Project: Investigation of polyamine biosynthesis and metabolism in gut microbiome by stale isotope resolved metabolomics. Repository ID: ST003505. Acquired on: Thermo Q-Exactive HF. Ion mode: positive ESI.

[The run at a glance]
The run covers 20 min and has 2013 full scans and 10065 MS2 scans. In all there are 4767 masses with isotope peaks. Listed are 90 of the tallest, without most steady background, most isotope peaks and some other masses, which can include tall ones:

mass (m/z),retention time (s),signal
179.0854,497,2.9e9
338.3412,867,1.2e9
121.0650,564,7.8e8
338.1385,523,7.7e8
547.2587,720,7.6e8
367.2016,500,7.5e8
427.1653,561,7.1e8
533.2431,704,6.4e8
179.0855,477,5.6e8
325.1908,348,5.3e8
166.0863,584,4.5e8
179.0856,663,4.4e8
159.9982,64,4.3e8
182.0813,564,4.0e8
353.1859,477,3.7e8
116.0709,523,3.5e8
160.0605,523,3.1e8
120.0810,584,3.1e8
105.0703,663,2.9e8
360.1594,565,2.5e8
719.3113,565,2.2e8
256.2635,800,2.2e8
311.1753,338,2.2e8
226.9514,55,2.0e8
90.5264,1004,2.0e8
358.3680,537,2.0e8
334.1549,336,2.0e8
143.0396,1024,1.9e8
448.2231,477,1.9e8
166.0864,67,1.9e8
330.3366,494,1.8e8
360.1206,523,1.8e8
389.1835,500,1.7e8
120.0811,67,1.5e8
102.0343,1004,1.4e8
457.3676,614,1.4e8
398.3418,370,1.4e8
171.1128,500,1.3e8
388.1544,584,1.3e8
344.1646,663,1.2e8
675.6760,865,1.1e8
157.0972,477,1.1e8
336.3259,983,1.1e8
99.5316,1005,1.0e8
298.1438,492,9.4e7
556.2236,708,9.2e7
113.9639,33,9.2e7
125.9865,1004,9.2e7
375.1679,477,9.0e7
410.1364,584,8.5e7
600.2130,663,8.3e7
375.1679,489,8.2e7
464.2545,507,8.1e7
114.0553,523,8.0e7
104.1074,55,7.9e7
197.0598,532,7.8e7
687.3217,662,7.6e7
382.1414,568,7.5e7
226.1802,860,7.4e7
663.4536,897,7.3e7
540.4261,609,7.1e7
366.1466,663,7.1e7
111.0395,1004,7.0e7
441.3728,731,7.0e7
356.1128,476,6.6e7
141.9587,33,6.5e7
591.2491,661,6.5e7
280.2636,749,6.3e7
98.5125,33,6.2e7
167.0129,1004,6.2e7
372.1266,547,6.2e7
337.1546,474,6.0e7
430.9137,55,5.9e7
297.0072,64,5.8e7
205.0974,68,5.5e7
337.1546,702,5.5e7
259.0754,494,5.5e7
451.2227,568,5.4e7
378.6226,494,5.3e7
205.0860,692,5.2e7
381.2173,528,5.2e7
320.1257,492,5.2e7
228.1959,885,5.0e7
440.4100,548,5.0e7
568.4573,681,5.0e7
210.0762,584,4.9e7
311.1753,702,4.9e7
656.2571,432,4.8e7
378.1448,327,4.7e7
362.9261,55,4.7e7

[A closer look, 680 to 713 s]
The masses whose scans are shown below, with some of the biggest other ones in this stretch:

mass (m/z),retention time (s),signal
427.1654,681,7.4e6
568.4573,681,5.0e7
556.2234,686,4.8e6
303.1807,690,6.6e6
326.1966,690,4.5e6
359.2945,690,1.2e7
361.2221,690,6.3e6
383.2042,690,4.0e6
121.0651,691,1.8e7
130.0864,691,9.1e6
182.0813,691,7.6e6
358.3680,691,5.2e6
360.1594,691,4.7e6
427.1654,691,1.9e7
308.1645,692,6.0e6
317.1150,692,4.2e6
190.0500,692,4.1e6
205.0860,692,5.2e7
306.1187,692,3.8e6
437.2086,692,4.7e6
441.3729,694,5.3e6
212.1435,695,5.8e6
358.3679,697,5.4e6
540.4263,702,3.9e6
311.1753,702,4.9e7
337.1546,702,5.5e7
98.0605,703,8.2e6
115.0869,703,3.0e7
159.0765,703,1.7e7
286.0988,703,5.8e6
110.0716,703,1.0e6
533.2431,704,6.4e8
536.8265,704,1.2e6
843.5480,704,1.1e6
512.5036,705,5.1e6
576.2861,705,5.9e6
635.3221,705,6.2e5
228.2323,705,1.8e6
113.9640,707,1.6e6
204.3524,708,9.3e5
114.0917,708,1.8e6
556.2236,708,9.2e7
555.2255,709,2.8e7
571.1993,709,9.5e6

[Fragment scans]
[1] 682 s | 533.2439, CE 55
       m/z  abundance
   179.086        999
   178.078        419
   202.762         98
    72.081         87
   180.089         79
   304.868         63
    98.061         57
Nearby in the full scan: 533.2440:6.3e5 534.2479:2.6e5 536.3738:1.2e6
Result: Likely formula C34H32N2O4 ([M+H]+, ion C34H33N2O4+). Estimated probability 0.92.
Fragment ions:
  179.086 C14H11+
  178.078 C14H10+•
  98.061 C5H8NO+
  72.081 C4H10N+
Structure candidates for C34H32N2O4 [M+H]+, most likely first:
  O=C(NCCCCNC(=O)OCC1c2ccccc2-c2ccccc21)OCC1c2ccccc2-c2ccccc21 (in silico), p=23%
  none of these, p=77%

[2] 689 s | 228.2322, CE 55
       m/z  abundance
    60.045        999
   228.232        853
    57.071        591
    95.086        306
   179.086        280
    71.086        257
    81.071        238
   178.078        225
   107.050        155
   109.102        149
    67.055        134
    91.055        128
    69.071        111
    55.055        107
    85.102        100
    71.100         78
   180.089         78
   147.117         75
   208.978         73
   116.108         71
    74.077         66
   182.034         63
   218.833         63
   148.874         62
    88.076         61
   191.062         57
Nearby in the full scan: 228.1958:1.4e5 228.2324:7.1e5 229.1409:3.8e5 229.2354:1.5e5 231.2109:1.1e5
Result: The ion is C14H30NO+. Estimated probability 0.99.
Fragment ions:
  228.232 C14H30NO+ (precursor)
  116.108 C6H14NO+
  109.102 C8H13+
  95.086 C7H11+
  88.076 C4H10NO+
  85.102 C6H13+
  81.071 C6H9+
  71.086 C5H11+
  69.071 C5H9+
  67.055 C5H7+
  60.045 C2H6NO+
  57.071 C4H9+
  55.055 C4H7+
Structure candidates for C14H29NO [M+H]+, most likely first:
  N-dodecylacetamide, CCCCCCCCCCCCNC(C)=O, p=12%
  none of these, p=88%

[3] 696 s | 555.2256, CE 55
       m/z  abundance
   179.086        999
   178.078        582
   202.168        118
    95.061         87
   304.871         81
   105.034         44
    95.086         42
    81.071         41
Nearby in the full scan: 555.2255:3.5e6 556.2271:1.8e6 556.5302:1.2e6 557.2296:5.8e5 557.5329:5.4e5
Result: Likely formula C34H32N2O4 ([M+Na]+, ion C34H32N2NaO4+). Another ion of the same compound would help confirm this. Estimated probability 0.87.
Fragment ions:
  179.086 C14H11+
  178.078 C14H10+•
  105.034 C7H5O+
  95.086 C7H11+
  95.061 C5H7N2+
  81.071 C6H9+

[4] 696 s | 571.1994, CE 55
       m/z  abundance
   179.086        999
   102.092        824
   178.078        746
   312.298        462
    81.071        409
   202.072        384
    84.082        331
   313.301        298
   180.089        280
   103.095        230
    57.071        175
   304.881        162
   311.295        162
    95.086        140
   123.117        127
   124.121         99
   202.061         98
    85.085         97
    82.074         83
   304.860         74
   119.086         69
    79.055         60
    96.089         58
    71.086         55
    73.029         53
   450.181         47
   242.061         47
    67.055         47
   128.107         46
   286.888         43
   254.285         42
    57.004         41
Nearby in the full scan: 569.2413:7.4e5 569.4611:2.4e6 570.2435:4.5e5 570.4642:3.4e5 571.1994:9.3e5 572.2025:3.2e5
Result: Elutes with scan 3, and the two masses fit one molecule, C34H32N2O4, as [M+Na]+ there and [M+K]+ here. The ion is then C34H32KN2O4+.
Fragment ions:
  179.086 C14H11+
  178.078 C14H10+•
  128.107 C7H14NO+
  123.117 C9H15+
  119.086 C9H11+
  102.092 C5H12NO+
  95.086 C7H11+
  84.082 C5H10N+
  81.071 C6H9+
  79.055 C6H7+
  73.029 C3H5O2+
  71.086 C5H11+
  67.055 C5H7+
  57.071 C4H9+

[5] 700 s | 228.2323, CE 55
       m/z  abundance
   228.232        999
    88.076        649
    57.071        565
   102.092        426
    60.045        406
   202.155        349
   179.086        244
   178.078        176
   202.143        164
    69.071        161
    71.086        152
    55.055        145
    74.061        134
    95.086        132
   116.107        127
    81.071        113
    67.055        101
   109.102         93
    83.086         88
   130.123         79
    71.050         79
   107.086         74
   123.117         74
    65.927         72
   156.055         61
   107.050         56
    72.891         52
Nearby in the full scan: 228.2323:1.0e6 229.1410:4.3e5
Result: [M+H]+ of C14H29NO; probably Tetradecanamide, CCCCCCCCCCCCCC(N)=O or a near isomer. Estimated probability 0.85. Likely class: Fatty Acyls.
Fragment ions:
  228.232 C14H30NO+ (precursor)
  130.123 C7H16NO+ (loss of C7H14)
  123.117 C9H15+
  116.107 C6H14NO+
  109.102 C8H13+
  107.086 C8H11+
  102.092 C5H12NO+
  95.086 C7H11+
  88.076 C4H10NO+
  83.086 C6H11+
  81.071 C6H9+
  74.061 C3H8NO+
  71.086 C5H11+
  71.050 C4H7O+
  69.071 C5H9+
  67.055 C5H7+
  60.045 C2H6NO+
  57.071 C4H9+
  55.055 C4H7+

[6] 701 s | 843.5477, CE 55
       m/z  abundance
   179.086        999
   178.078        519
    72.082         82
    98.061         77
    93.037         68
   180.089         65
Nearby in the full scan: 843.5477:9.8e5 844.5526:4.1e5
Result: Low-mass fragments fit 98.061 C5H8NO+, 72.082 C4H10N+.

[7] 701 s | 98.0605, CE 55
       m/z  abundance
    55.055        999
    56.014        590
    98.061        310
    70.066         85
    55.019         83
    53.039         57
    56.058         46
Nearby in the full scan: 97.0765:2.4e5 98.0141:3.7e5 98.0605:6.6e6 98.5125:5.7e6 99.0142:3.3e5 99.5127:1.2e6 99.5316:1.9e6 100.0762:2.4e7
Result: The ion is C5H8NO+. Estimated probability 1.00.
Fragment ions:
  98.061 C5H8NO+ (precursor)
  70.066 C4H8N+ (loss of CO)
  56.014 C2H2NO+ (loss of C3H6)
  55.055 C4H7+ (loss of HNCO)
  55.019 C3H3O+ (loss of C2H5N)
  53.039 C4H5+ (loss of CH3NO)

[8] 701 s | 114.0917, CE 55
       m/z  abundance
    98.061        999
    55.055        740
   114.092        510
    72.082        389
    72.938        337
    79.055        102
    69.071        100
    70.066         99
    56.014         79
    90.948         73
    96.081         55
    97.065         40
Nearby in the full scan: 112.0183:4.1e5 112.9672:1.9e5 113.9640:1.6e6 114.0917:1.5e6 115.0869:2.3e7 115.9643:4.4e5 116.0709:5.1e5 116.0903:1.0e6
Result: Likely formula C6H11NO ([M+H]+, ion C6H12NO+). Estimated probability 0.91. Likely class: Carboxylic acids and derivatives.
Fragment ions:
  114.092 C6H12NO+ (precursor)
  98.061 C5H8NO+ (loss of CH4)
  97.065 C6H9O+ (loss of NH3)
  96.081 C6H10N+ (loss of H2O)
  79.055 C6H7+ (loss of H2O + NH3)
  72.082 C4H10N+ (loss of C2H2O)
  70.066 C4H8N+ (loss of C2H4O)
  69.071 C5H9+ (loss of CH3NO)
  56.014 C2H2NO+ (loss of C4H10)
  55.055 C4H7+ (loss of C2H5NO)
Structure candidates, most likely first:
  Caprolactam, OC1=NCCCCC1 as [M+H]+, p=41%
  beta-Homovaline, CC(C)C(N)CC(=O)O as [M+H-H2O]+, p=16%
  none of these, p=43%

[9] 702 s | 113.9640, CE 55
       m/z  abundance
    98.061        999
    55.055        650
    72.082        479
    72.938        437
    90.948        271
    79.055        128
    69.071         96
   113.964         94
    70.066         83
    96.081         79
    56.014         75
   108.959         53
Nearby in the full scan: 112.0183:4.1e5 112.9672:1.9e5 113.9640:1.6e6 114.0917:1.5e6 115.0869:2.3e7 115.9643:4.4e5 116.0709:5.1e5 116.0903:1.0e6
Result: Unassigned.

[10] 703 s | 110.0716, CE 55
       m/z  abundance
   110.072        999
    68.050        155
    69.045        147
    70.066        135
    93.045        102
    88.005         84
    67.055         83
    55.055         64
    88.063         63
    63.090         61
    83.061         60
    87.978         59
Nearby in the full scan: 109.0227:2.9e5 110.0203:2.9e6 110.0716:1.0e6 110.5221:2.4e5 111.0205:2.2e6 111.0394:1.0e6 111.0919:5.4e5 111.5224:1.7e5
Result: The ion is C5H8N3+. Estimated probability 1.00.
Fragment ions:
  110.072 C5H8N3+ (precursor)
  93.045 C5H5N2+ (loss of NH3)
  83.061 C4H7N2+ (loss of HCN)
  70.066 C4H8N+ (loss of CN2)
  69.045 C3H5N2+ (loss of C2H3N)
  68.050 C4H6N+ (loss of CH2N2)
  55.055 C4H7+ (loss of CHN3)

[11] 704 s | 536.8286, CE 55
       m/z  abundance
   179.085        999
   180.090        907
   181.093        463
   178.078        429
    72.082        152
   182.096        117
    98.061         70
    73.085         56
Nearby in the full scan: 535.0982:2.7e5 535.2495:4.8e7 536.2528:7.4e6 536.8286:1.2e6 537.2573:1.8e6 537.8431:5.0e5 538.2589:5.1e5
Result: Low-mass fragments fit 98.061 C5H8NO+, 72.082 C4H10N+. The spectrum may be mixed.

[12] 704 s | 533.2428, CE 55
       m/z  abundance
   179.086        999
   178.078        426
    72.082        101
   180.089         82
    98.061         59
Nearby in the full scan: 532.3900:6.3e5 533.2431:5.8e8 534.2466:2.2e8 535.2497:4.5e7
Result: Comes out with scan 3, and the two masses fit one molecule, C34H32N2O4, as [M+Na]+ there and [M+H]+ here. That would make the ion C34H33N2O4+.
Fragment ions:
  179.086 C14H11+
  178.078 C14H10+•
  98.061 C5H8NO+
  72.082 C4H10N+

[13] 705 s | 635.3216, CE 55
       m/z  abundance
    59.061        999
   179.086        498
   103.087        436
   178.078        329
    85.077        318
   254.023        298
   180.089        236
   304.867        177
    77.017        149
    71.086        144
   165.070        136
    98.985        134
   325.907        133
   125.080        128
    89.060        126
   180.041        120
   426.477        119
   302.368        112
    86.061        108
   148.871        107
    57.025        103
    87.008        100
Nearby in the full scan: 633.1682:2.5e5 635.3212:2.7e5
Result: Low-mass fragments fit 103.087 C4H11N2O+, 89.060 C4H9O2+, 87.008 C3H3O3+, 86.061 C4H8NO+, 85.077 C4H9N2+.

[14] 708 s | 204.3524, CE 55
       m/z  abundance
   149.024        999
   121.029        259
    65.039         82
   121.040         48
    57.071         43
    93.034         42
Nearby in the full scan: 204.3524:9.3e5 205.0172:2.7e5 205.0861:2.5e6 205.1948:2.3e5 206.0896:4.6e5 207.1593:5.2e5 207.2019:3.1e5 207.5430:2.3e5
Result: No confident match or formula. The spectrum may be mixed.

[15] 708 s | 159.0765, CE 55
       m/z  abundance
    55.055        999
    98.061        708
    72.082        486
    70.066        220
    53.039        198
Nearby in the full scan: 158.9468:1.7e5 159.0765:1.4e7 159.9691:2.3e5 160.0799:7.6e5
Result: Likely formula C6H10N2O3 ([M+H]+, ion C6H11N2O3+). Estimated probability 0.79.
Fragment ions:
  98.061 C5H8NO+ (loss of CH3NO2)
  72.082 C4H10N+ (loss of C2HNO3)
  70.066 C4H8N+ (loss of C2H3NO3)
  55.055 C4H7+
  53.039 C4H5+

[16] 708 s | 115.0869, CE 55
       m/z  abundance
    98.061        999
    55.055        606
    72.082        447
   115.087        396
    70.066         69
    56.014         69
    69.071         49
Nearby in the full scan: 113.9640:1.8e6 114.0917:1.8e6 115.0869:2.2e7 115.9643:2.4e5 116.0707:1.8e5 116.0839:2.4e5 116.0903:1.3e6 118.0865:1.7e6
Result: Likely formula C5H10N2O ([M+H]+, ion C5H11N2O+). Estimated probability 0.92.
Fragment ions:
  115.087 C5H11N2O+ (precursor)
  98.061 C5H8NO+ (loss of NH3)
  72.082 C4H10N+ (loss of HNCO)
  70.066 C4H8N+ (loss of CH3NO)
  56.014 C2H2NO+ (loss of C3H9N)
  55.055 C4H7+ (loss of CH4N2O)
Structure candidates for C5H10N2O [M+H]+, most likely first:
  pyrrolidine-1-carboxamide, NC(=O)N1CCCC1, p=43%
  1,3-diazepan-2-one, O=C1NCCCCN1, p=4%
  none of these, p=53%

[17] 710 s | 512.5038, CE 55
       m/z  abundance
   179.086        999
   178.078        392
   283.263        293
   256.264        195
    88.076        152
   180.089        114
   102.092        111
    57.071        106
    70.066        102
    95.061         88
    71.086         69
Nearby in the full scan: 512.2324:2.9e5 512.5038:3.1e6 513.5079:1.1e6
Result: Likely formula C32H62O3 ([M+NH4]+, ion C32H66NO3+).

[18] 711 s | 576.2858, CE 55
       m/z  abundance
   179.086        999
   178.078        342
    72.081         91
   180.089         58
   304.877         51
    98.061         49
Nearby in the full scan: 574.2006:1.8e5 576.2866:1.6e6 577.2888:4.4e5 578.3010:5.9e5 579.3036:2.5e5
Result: Low-mass fragments fit 72.081 C4H10N+. Tentative formulas, best first: C36H38N3O4+ 0.39.

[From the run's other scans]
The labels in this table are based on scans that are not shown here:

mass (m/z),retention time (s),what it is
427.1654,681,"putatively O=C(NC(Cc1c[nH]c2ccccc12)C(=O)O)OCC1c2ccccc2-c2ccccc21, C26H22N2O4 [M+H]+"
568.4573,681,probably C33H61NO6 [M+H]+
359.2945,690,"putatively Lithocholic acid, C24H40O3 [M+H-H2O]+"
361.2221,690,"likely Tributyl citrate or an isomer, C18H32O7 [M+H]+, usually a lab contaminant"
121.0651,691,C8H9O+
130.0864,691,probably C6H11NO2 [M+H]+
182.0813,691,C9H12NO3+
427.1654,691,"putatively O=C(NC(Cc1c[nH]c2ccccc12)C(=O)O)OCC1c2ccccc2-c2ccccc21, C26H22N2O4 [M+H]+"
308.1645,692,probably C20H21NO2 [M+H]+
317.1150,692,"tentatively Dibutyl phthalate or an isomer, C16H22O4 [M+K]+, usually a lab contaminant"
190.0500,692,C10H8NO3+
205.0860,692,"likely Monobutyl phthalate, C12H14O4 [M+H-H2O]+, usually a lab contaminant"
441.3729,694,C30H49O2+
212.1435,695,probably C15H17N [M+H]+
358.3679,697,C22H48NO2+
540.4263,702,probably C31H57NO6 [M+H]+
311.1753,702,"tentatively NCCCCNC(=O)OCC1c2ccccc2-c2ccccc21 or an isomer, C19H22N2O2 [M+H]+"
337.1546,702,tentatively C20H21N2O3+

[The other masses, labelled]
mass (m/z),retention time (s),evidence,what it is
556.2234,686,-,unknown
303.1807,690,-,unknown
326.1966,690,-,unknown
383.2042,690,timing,"probably [M+Na]+ of the molecule that gives 361.2221 (likely Tributyl citrate or an isomer), usually a lab contaminant"
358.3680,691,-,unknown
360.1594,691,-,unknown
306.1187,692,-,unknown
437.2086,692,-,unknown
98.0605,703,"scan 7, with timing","C5H8NO+, probably an in-source fragment of the molecule that gives 159.0765 (C6H10N2O3)"
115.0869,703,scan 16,probably C5H10N2O [M+H]+
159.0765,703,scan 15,probably C6H10N2O3 [M+H]+
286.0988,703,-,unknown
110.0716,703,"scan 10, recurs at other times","C5H8N3+ (perhaps background, or a peak's tail)"
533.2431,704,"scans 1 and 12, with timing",probably [M+H]+ of the molecule that gives 555.2255 (C34H32N2O4)
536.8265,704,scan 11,unknown
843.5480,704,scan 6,unknown
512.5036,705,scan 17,probably C32H62O3 [M+NH4]+
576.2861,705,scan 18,unknown
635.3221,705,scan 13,unknown
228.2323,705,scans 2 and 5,"likely Tetradecanamide or an isomer, C14H29NO [M+H]+, usually a lab contaminant"
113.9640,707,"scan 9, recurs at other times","unknown (perhaps background, or a peak's tail)"
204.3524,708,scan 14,unknown
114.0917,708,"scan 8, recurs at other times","probably C6H11NO [M+H]+ (perhaps background, or a peak's tail)"
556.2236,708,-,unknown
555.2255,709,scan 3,probably C34H32N2O4 [M+Na]+
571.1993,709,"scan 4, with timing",probably [M+K]+ of the molecule that gives 555.2255 (C34H32N2O4)

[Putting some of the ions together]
- At 690 s, 2 masses probably come from one molecule, likely Tributyl citrate or an isomer (C18H32O7), usually a lab contaminant: 361.2221 [M+H]+ and 383.2042 [M+Na]+.
- At 703 s, 2 masses probably come from one molecule, C6H10N2O3: 159.0765 [M+H]+ and 98.0605 fragment.
- At 709 s, 3 masses probably come from one molecule, C34H32N2O4: 555.2255 [M+Na]+, 533.2431 [M+H]+ and 571.1993 [M+K]+.